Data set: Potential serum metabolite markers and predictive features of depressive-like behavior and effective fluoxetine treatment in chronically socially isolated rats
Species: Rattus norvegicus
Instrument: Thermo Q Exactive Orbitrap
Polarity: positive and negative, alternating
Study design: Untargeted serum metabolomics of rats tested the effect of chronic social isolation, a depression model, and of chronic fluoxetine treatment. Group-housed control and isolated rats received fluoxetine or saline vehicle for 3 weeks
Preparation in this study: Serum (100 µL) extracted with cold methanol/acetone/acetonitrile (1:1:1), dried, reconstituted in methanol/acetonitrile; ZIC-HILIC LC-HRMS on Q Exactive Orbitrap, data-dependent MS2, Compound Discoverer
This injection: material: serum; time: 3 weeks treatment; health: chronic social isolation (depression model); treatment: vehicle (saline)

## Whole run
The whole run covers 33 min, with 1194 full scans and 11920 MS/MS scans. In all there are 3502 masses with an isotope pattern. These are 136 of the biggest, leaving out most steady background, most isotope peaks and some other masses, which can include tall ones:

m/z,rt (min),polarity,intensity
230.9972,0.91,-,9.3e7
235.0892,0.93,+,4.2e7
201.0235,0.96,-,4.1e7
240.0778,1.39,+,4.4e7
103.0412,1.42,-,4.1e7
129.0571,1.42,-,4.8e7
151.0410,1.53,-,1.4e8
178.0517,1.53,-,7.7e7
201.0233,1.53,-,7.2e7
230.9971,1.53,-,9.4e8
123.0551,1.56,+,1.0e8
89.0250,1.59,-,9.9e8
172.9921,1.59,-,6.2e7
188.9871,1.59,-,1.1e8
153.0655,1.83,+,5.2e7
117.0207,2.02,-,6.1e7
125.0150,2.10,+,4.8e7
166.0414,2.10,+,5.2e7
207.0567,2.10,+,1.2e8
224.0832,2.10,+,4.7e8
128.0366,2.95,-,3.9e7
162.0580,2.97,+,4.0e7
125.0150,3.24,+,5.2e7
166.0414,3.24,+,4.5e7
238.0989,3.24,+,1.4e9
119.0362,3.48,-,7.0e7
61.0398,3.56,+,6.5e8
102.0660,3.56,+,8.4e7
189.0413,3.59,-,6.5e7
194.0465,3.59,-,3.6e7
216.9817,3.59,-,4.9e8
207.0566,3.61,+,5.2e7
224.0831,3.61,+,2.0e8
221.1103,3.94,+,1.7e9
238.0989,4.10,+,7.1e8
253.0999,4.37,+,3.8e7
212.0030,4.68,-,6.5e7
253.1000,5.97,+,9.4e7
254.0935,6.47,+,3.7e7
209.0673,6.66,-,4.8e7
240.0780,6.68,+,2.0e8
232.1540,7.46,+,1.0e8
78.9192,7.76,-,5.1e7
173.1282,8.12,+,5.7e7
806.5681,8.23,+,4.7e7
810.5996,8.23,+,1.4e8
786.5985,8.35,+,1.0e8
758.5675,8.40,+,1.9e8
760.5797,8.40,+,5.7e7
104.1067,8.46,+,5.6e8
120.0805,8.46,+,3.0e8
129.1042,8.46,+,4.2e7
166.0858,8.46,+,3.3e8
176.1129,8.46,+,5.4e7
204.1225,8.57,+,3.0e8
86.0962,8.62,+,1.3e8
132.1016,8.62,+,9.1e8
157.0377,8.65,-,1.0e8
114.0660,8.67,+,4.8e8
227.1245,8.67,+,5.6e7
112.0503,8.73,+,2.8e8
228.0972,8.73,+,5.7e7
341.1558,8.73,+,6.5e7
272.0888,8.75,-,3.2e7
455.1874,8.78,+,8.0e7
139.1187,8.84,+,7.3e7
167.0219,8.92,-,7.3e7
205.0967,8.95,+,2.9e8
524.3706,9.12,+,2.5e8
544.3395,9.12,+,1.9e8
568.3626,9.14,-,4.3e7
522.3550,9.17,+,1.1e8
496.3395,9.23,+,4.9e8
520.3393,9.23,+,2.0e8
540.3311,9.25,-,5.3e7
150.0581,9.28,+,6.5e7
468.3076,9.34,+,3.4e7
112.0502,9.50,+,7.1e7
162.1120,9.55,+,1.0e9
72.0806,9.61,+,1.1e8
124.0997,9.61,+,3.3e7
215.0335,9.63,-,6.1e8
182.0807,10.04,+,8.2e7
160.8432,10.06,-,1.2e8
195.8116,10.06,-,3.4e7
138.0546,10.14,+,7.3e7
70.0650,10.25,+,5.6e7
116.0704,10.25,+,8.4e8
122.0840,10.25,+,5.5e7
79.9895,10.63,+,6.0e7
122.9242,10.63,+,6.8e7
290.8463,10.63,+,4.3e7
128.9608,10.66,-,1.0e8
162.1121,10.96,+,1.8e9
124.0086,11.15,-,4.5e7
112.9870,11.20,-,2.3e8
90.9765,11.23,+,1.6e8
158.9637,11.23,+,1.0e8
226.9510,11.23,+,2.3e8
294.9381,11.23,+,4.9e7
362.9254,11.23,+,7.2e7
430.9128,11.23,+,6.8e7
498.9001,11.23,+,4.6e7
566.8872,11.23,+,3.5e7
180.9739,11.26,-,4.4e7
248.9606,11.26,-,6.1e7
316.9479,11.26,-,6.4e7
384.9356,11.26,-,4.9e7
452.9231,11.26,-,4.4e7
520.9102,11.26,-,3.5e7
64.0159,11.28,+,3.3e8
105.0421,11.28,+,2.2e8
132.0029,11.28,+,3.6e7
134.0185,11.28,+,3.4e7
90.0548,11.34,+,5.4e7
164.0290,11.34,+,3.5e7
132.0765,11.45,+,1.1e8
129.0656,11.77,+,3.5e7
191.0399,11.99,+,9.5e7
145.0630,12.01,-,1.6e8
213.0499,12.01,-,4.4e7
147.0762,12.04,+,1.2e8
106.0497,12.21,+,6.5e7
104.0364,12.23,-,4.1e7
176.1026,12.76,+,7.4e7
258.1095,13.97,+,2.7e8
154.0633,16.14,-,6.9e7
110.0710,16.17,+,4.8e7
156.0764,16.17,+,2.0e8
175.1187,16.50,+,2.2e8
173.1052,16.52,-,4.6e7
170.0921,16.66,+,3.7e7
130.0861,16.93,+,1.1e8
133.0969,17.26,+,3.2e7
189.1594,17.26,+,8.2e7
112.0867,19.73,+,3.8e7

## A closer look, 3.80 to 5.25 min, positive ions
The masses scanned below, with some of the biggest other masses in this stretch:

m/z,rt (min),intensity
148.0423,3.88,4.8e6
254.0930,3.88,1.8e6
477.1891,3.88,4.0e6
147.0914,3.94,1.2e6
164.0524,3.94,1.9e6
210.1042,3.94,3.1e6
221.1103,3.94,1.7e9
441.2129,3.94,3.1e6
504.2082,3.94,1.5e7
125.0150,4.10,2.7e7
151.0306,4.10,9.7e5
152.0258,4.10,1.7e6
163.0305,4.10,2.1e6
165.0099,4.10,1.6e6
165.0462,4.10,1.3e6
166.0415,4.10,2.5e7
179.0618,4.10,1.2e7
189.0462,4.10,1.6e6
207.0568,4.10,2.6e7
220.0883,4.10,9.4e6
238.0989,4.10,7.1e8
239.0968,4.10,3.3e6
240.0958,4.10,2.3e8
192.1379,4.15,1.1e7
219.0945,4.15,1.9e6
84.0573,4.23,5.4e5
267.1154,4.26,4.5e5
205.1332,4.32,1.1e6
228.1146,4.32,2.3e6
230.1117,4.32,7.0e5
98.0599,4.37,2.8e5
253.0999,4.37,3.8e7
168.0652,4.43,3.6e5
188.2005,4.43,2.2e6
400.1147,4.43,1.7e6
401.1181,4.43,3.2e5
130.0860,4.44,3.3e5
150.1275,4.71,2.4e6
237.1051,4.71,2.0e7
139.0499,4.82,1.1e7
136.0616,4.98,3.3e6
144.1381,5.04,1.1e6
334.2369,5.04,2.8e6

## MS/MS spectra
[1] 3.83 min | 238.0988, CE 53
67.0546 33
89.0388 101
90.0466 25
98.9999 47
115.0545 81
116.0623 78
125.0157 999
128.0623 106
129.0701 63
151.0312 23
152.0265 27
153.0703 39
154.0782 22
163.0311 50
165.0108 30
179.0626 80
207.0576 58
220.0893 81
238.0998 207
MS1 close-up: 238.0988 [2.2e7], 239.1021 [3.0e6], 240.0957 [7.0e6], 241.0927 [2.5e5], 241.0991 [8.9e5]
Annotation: Ketamine, C13H16ClNO, [M+H]+, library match (level 2). SMILES C1CCC(NC)(c2ccccc2Cl)C(=O)C1 No standard was run, so an isomer is possible.
Peak assignments: 67.0546 = C5H7+ (loss of C8H10ClNO) | 89.0388 = C7H5+ (loss of C6H12ClNO) | 98.9999 = C5H4Cl+ (loss of C8H13NO) | 115.0545 = C9H7+ (loss of C4H10ClNO) | 125.0157 = C7H6Cl+ chlorobenzyl | 128.0623 = C10H8+• | 129.0701 = C10H9+ (loss of C3H8ClNO) | 151.0312 = C9H8Cl+ (loss of C4H9NO) | 152.0265 = C8H7ClN+ (loss of C5H10O) | 163.0311 = C10H8Cl+ (loss of C3H9NO) | 165.0108 = C9H6ClO+ (loss of C4H11N) | 238.0998 = C13H17ClNO+ precursor

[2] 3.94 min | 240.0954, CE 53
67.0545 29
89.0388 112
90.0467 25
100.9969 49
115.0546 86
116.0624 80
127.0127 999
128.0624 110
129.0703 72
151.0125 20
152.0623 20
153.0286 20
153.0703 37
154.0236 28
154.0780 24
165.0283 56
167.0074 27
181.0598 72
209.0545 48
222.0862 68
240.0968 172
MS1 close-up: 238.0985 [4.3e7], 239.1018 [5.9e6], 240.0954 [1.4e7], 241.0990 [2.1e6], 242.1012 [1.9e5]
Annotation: Ion formula C13H17ClNO+; adduct and structure open. What was isolated is the M+2 isotope of that ion.

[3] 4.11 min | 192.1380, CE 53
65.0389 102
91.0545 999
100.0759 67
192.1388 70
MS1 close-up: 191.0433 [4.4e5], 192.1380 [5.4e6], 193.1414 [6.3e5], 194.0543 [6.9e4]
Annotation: Ion formula C12H18NO+; adduct and structure open. Confidence 1.00. Class: Benzene and substituted derivatives.
Peak assignments: 65.0389 = C5H5+ (loss of C7H13NO) | 91.0545 = C7H7+ (loss of C5H11NO) | 100.0759 = C5H10NO+ (loss of C7H8) | 192.1388 = C12H18NO+ precursor

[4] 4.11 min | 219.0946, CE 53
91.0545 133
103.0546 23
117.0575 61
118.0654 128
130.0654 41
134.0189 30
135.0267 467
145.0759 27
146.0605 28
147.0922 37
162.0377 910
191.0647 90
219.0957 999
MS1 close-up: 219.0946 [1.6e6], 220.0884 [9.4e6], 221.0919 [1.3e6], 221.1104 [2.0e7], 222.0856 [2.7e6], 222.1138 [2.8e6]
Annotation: C12H15N2S+; most likely C12H14N2S as [M+H]+. No structure assigned. Confidence 0.97.
Peak assignments: 91.0545 = C7H7+ (loss of C5H8N2S) | 118.0654 = C8H8N+ (loss of C4H7NS) | 130.0654 = C9H8N+ (loss of C3H7NS) | 135.0267 = C8H7S+ (loss of C4H8N2) | 147.0922 = C9H11N2+ (loss of C3H4S) | 162.0377 = C9H8NS+ (loss of C3H7N) | 191.0647 = C10H11N2S+ (loss of C2H4) | 219.0957 = C12H15N2S+ precursor

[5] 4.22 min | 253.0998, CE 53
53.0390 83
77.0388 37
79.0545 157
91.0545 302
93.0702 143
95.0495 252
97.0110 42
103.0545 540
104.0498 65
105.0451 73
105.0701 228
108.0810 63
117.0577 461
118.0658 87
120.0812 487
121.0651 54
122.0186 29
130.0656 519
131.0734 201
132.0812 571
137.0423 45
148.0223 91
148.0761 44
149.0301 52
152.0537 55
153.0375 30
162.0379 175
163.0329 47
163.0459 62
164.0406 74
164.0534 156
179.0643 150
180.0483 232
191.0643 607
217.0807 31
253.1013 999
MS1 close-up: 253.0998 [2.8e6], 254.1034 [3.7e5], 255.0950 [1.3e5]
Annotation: C12H17N2O2S+; most likely C12H16N2O2S as [M+H]+. No structure assigned. Confidence 0.92.
Peak assignments: 53.0390 = C4H5+ | 77.0388 = C6H5+ (loss of C6H12N2O2S) | 79.0545 = C6H7+ (loss of C6H10N2O2S) | 91.0545 = C7H7+ (loss of C5H10N2O2S) | 93.0702 = C7H9+ (loss of C5H8N2O2S) | 95.0495 = C6H7O+ (loss of C6H10N2OS) | 97.0110 = C5H5S+ (loss of C7H12N2O2) | 103.0545 = C8H7+ (loss of C4H10N2O2S) | 104.0498 = C7H6N+ (loss of C5H11NO2S) | 105.0451 = C6H5N2+ (loss of C6H12O2S) | 105.0701 = C8H9+ (loss of C4H8N2O2S) | 108.0810 = C7H10N+ (loss of C5H7NO2S) | 117.0577 = C8H7N+• | 118.0658 = C8H8N+ (loss of C4H9NO2S) | 120.0812 = C8H10N+ (loss of C4H7NO2S) | 121.0651 = C8H9O+ (loss of C4H8N2OS) | 130.0656 = C9H8N+ (loss of C3H9NO2S) | 131.0734 = C9H9N+• | 132.0812 = C9H10N+ (loss of C3H7NO2S) | 137.0423 = C8H9S+ (loss of C4H8N2O2) | 148.0223 = C8H6NS+ (loss of C4H11NO2) | 148.0761 = C9H10NO+ (loss of C3H7NOS) | 152.0537 = C8H10NS+ (loss of C4H7NO2) | 153.0375 = C8H9OS+ (loss of C4H8N2O) | 162.0379 = C9H8NS+ (loss of C3H9NO2) | 163.0329 = C8H7N2S+ (loss of C4H10O2) | 163.0459 = C9H9NS+• | 164.0406 = C8H8N2S+• | 164.0534 = C9H10NS+ (loss of C3H7NO2) | 179.0643 = C9H11N2S+ (loss of C3H6O2) | 180.0483 = C9H10NOS+ (loss of C3H7NO) | 191.0643 = C10H11N2S+ (loss of C2H6O2) | 217.0807 = C12H13N2S+ (loss of 2 H2O) | 253.1013 = C12H17N2O2S+ precursor

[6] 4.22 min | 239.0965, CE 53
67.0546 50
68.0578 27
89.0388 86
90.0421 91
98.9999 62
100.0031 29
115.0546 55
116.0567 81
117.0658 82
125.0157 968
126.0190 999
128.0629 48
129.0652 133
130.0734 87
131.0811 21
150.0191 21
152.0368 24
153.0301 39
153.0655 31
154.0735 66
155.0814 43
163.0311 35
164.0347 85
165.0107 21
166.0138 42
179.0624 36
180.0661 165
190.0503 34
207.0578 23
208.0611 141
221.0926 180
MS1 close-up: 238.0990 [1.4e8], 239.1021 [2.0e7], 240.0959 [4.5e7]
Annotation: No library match. Formula: undetermined. The spectrum may be mixed.

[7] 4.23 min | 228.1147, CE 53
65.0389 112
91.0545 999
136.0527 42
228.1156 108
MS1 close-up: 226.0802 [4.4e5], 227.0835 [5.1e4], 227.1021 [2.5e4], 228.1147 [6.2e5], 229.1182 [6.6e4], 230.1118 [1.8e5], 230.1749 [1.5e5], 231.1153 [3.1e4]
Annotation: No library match. Ranked ion formulas (unconfirmed): C12H19ClNO+ 0.24.

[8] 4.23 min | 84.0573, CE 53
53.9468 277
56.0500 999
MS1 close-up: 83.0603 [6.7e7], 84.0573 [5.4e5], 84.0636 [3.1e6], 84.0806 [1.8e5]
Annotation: C3H6N3+; most likely C3H5N3 as [M+H]+. No structure assigned. The spectrum may be mixed.

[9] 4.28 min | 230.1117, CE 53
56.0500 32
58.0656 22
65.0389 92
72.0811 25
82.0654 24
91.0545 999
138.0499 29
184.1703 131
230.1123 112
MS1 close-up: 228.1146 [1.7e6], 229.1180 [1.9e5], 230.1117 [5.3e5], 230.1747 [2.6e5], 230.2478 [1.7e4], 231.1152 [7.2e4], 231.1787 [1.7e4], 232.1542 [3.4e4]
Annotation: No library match. Formula: undetermined.

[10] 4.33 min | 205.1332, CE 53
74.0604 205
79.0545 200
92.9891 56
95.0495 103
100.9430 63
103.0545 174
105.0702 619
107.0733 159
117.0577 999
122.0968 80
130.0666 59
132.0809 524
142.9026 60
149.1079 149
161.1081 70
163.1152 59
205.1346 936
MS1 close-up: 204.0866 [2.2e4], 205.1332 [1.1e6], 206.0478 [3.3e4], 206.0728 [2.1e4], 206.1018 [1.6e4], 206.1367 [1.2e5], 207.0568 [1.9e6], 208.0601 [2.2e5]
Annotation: C12H17N2O+; most likely C12H16N2O as [M+H]+. No structure assigned. Confidence 0.94.
Peak assignments: 74.0604 = C3H8NO+ (loss of C9H9N) | 79.0545 = C6H7+ (loss of C6H10N2O) | 95.0495 = C6H7O+ (loss of C6H10N2) | 103.0545 = C8H7+ (loss of C4H10N2O) | 105.0702 = C8H9+ (loss of C4H8N2O) | 117.0577 = C8H7N+• | 122.0968 = C8H12N+ (loss of C4H5NO) | 132.0809 = C9H10N+ (loss of C3H7NO) | 149.1079 = C9H13N2+ (loss of C3H4O) | 161.1081 = C10H13N2+ (loss of C2H4O) | 205.1346 = C12H17N2O+ precursor

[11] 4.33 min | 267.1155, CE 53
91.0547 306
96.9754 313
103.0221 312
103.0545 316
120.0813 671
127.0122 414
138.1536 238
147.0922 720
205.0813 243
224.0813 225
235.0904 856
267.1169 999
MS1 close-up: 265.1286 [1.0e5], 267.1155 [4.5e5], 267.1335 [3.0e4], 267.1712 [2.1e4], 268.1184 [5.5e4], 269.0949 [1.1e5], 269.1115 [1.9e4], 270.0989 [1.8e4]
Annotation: C13H19N2O2S+; most likely C13H18N2O2S as [M+H]+. No structure assigned. Confidence 0.89. Class: Benzene and substituted derivatives.
Peak assignments: 91.0547 = C7H7+ (loss of C6H12N2O2S) | 96.9754 = C4HOS+ (loss of C9H18N2O) | 103.0221 = C4H7OS+ (loss of C9H12N2O) | 103.0545 = C8H7+ (loss of C5H12N2O2S) | 120.0813 = C8H10N+ (loss of C5H9NO2S) | 147.0922 = C9H11N2+ (loss of C4H8O2S) | 235.0904 = C12H15N2OS+ (loss of CH4O) | 267.1169 = C13H19N2O2S+ precursor

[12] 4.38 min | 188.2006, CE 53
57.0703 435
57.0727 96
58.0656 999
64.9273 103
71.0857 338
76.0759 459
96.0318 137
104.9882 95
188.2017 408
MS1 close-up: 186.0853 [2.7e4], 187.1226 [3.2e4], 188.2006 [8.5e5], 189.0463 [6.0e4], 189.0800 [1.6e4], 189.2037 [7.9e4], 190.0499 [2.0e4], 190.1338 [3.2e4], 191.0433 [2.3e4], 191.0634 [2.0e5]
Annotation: C11H26NO+; most likely C11H25NO as [M+H]+. No structure assigned. Confidence 0.99. Class: Organonitrogen compounds.
Peak assignments: 57.0703 = C4H9+ (loss of C7H17NO) | 58.0656 = C3H8N+ (loss of C8H18O) | 71.0857 = C5H11+ (loss of C6H15NO) | 76.0759 = C3H10NO+ (loss of C8H16) | 188.2017 = C11H26NO+ precursor

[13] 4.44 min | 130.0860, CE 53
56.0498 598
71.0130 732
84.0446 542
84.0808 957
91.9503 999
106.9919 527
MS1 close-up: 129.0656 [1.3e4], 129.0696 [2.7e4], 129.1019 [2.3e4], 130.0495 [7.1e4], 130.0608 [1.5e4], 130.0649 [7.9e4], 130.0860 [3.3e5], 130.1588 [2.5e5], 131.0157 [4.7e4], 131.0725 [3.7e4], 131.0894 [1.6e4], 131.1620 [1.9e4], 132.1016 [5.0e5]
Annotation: C6H12NO2+; most likely C6H11NO2 as [M+H]+. No structure assigned. Confidence 0.72. The spectrum may be mixed.
Peak assignments: 56.0498 = C3H6N+ (loss of C3H6O2) | 71.0130 = C3H3O2+ (loss of C3H9N) | 84.0446 = C4H6NO+ (loss of C2H6O) | 84.0808 = C5H10N+ (loss of CH2O2)

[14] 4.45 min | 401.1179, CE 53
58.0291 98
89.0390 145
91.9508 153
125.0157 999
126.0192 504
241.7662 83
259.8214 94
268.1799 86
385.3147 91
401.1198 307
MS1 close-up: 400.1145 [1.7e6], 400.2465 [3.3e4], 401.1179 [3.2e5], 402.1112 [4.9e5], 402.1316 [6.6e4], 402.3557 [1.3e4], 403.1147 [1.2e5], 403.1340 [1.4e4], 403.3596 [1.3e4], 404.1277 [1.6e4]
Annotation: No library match. Formula: undetermined.

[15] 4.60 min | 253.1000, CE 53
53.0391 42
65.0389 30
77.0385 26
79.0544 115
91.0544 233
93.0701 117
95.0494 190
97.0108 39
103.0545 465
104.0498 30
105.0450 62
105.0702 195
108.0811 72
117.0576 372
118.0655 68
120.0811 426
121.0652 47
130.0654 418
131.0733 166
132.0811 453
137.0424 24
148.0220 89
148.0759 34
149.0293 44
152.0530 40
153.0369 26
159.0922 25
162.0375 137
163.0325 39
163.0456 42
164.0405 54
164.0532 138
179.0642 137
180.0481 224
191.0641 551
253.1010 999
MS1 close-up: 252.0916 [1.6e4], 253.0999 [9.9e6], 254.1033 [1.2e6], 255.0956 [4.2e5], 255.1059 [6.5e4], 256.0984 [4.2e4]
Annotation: C12H17N2O2S+; most likely C12H16N2O2S as [M+H]+. No structure assigned. Confidence 0.92.
Peak assignments: 53.0391 = C4H5+ | 65.0389 = C5H5+ (loss of C7H12N2O2S) | 77.0385 = C6H5+ (loss of C6H12N2O2S) | 79.0544 = C6H7+ (loss of C6H10N2O2S) | 91.0544 = C7H7+ (loss of C5H10N2O2S) | 93.0701 = C7H9+ (loss of C5H8N2O2S) | 95.0494 = C6H7O+ (loss of C6H10N2OS) | 97.0108 = C5H5S+ (loss of C7H12N2O2) | 103.0545 = C8H7+ (loss of C4H10N2O2S) | 104.0498 = C7H6N+ (loss of C5H11NO2S) | 105.0450 = C6H5N2+ (loss of C6H12O2S) | 105.0702 = C8H9+ (loss of C4H8N2O2S) | 108.0811 = C7H10N+ (loss of C5H7NO2S) | 117.0576 = C8H7N+• | 118.0655 = C8H8N+ (loss of C4H9NO2S) | 120.0811 = C8H10N+ (loss of C4H7NO2S) | 121.0652 = C8H9O+ (loss of C4H8N2OS) | 130.0654 = C9H8N+ (loss of C3H9NO2S) | 131.0733 = C9H9N+• | 132.0811 = C9H10N+ (loss of C3H7NO2S) | 137.0424 = C8H9S+ (loss of C4H8N2O2) | 148.0220 = C8H6NS+ (loss of C4H11NO2) | 148.0759 = C9H10NO+ (loss of C3H7NOS) | 152.0530 = C8H10NS+ (loss of C4H7NO2) | 153.0369 = C8H9OS+ (loss of C4H8N2O) | 159.0922 = C10H11N2+ (loss of C2H6O2S) | 162.0375 = C9H8NS+ (loss of C3H9NO2) | 163.0325 = C8H7N2S+ (loss of C4H10O2) | 164.0532 = C9H10NS+ (loss of C3H7NO2) | 179.0642 = C9H11N2S+ (loss of C3H6O2) | 180.0481 = C9H10NOS+ (loss of C3H7NO) | 191.0641 = C10H11N2S+ (loss of C2H6O2) | 253.1010 = C12H17N2O2S+ precursor

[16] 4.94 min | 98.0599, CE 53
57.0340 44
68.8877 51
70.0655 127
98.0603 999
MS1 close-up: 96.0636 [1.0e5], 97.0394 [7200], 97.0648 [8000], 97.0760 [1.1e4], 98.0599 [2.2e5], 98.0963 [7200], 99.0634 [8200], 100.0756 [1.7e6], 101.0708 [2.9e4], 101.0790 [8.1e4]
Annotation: Ion formula C5H8NO+; adduct and structure open. Confidence 0.95.
Peak assignments: 57.0340 = C3H5O+ (loss of C2H3N) | 70.0655 = C4H8N+ (loss of CO) | 98.0603 = C5H8NO+ precursor

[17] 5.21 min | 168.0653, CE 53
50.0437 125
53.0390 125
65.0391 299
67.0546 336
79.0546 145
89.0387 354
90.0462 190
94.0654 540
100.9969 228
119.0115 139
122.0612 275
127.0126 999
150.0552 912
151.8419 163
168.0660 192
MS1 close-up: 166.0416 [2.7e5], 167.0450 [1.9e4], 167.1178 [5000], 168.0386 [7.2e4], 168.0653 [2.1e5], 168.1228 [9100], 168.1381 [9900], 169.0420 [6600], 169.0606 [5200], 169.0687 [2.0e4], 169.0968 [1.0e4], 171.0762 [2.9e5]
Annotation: Likely Pyridoxal, Cc1ncc(CO)c(C=O)c1O (C8H9NO3, [M+H]+). Confidence 0.74. Class: Pyridines and derivatives.
Structure candidates for C8H9NO3 [M+H]+, most likely first: Pyridoxal, Cc1ncc(CO)c(C=O)c1O, p=0.74 | none of these, p=0.26
Peak assignments: 53.0390 = C4H5+ (loss of C4H5NO3) | 65.0391 = C5H5+ (loss of C3H5NO3) | 67.0546 = C5H7+ (loss of C3H3NO3) | 79.0546 = C6H7+ (loss of C2H3NO3) | 89.0387 = C7H5+ (loss of CH5NO3) | 90.0462 = C7H6+• | 94.0654 = C6H8N+ (loss of C2H2O3) | 122.0612 = C7H8NO+ (loss of CH2O2) | 150.0552 = C8H8NO2+ (loss of H2O) | 168.0660 = C8H10NO3+ precursor

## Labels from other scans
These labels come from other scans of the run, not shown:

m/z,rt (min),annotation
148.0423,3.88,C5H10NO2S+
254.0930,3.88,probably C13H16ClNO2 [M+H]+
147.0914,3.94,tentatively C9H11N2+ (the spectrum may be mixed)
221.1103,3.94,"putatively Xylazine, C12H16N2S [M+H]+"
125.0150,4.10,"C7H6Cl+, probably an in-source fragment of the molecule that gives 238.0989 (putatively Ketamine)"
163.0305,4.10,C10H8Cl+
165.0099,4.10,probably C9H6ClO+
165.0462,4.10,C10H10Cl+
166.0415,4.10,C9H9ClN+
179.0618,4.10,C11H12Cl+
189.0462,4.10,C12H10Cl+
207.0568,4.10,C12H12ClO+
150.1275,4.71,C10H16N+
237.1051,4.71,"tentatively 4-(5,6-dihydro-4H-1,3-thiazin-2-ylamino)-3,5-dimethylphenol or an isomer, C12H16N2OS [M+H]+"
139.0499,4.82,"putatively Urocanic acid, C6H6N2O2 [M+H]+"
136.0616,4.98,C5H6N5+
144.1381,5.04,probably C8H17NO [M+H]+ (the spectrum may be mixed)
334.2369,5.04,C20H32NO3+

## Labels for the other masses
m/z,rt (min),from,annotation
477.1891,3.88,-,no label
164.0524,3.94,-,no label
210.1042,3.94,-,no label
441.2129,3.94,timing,probably [2M+H]+ of the molecule that gives 221.1103 (putatively Xylazine)
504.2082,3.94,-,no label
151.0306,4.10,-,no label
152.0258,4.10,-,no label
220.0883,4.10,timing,probably [M+H-H2O]+ of the molecule that gives 238.0989 (putatively Ketamine)
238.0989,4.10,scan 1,"putatively Ketamine, C13H16ClNO [M+H]+"
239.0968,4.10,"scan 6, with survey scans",probably an isotope peak of 238.0989
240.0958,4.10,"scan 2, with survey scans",probably an isotope peak of 238.0989
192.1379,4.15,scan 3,C12H18NO+
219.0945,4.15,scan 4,probably C12H14N2S [M+H]+
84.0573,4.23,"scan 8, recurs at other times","probably C3H5N3 [M+H]+ (the spectrum may be mixed) (perhaps background, or a peak's tail)"
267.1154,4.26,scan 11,probably C13H18N2O2S [M+H]+
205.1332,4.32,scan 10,probably C12H16N2O [M+H]+
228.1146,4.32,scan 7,no label
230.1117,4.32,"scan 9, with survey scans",probably an isotope peak of 228.1146
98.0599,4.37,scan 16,C5H8NO+
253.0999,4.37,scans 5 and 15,probably C12H16N2O2S [M+H]+
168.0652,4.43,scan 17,"likely Pyridoxal, C8H9NO3 [M+H]+"
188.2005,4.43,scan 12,probably C11H25NO [M+H]+
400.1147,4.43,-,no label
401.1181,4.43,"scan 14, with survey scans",probably an isotope peak of 400.1147
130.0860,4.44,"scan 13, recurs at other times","probably C6H11NO2 [M+H]+ (the spectrum may be mixed) (perhaps background, or a peak's tail)"

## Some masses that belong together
- At 3.94 min, 2 masses probably come from one molecule, putatively Xylazine (C12H16N2S): 221.1103 [M+H]+ and 441.2129 [2M+H]+.
- At 4.10 min, 3 masses probably come from one molecule, putatively Ketamine (C13H16ClNO): 238.0989 [M+H]+, 220.0883 [M+H-H2O]+ and 125.0150 fragment.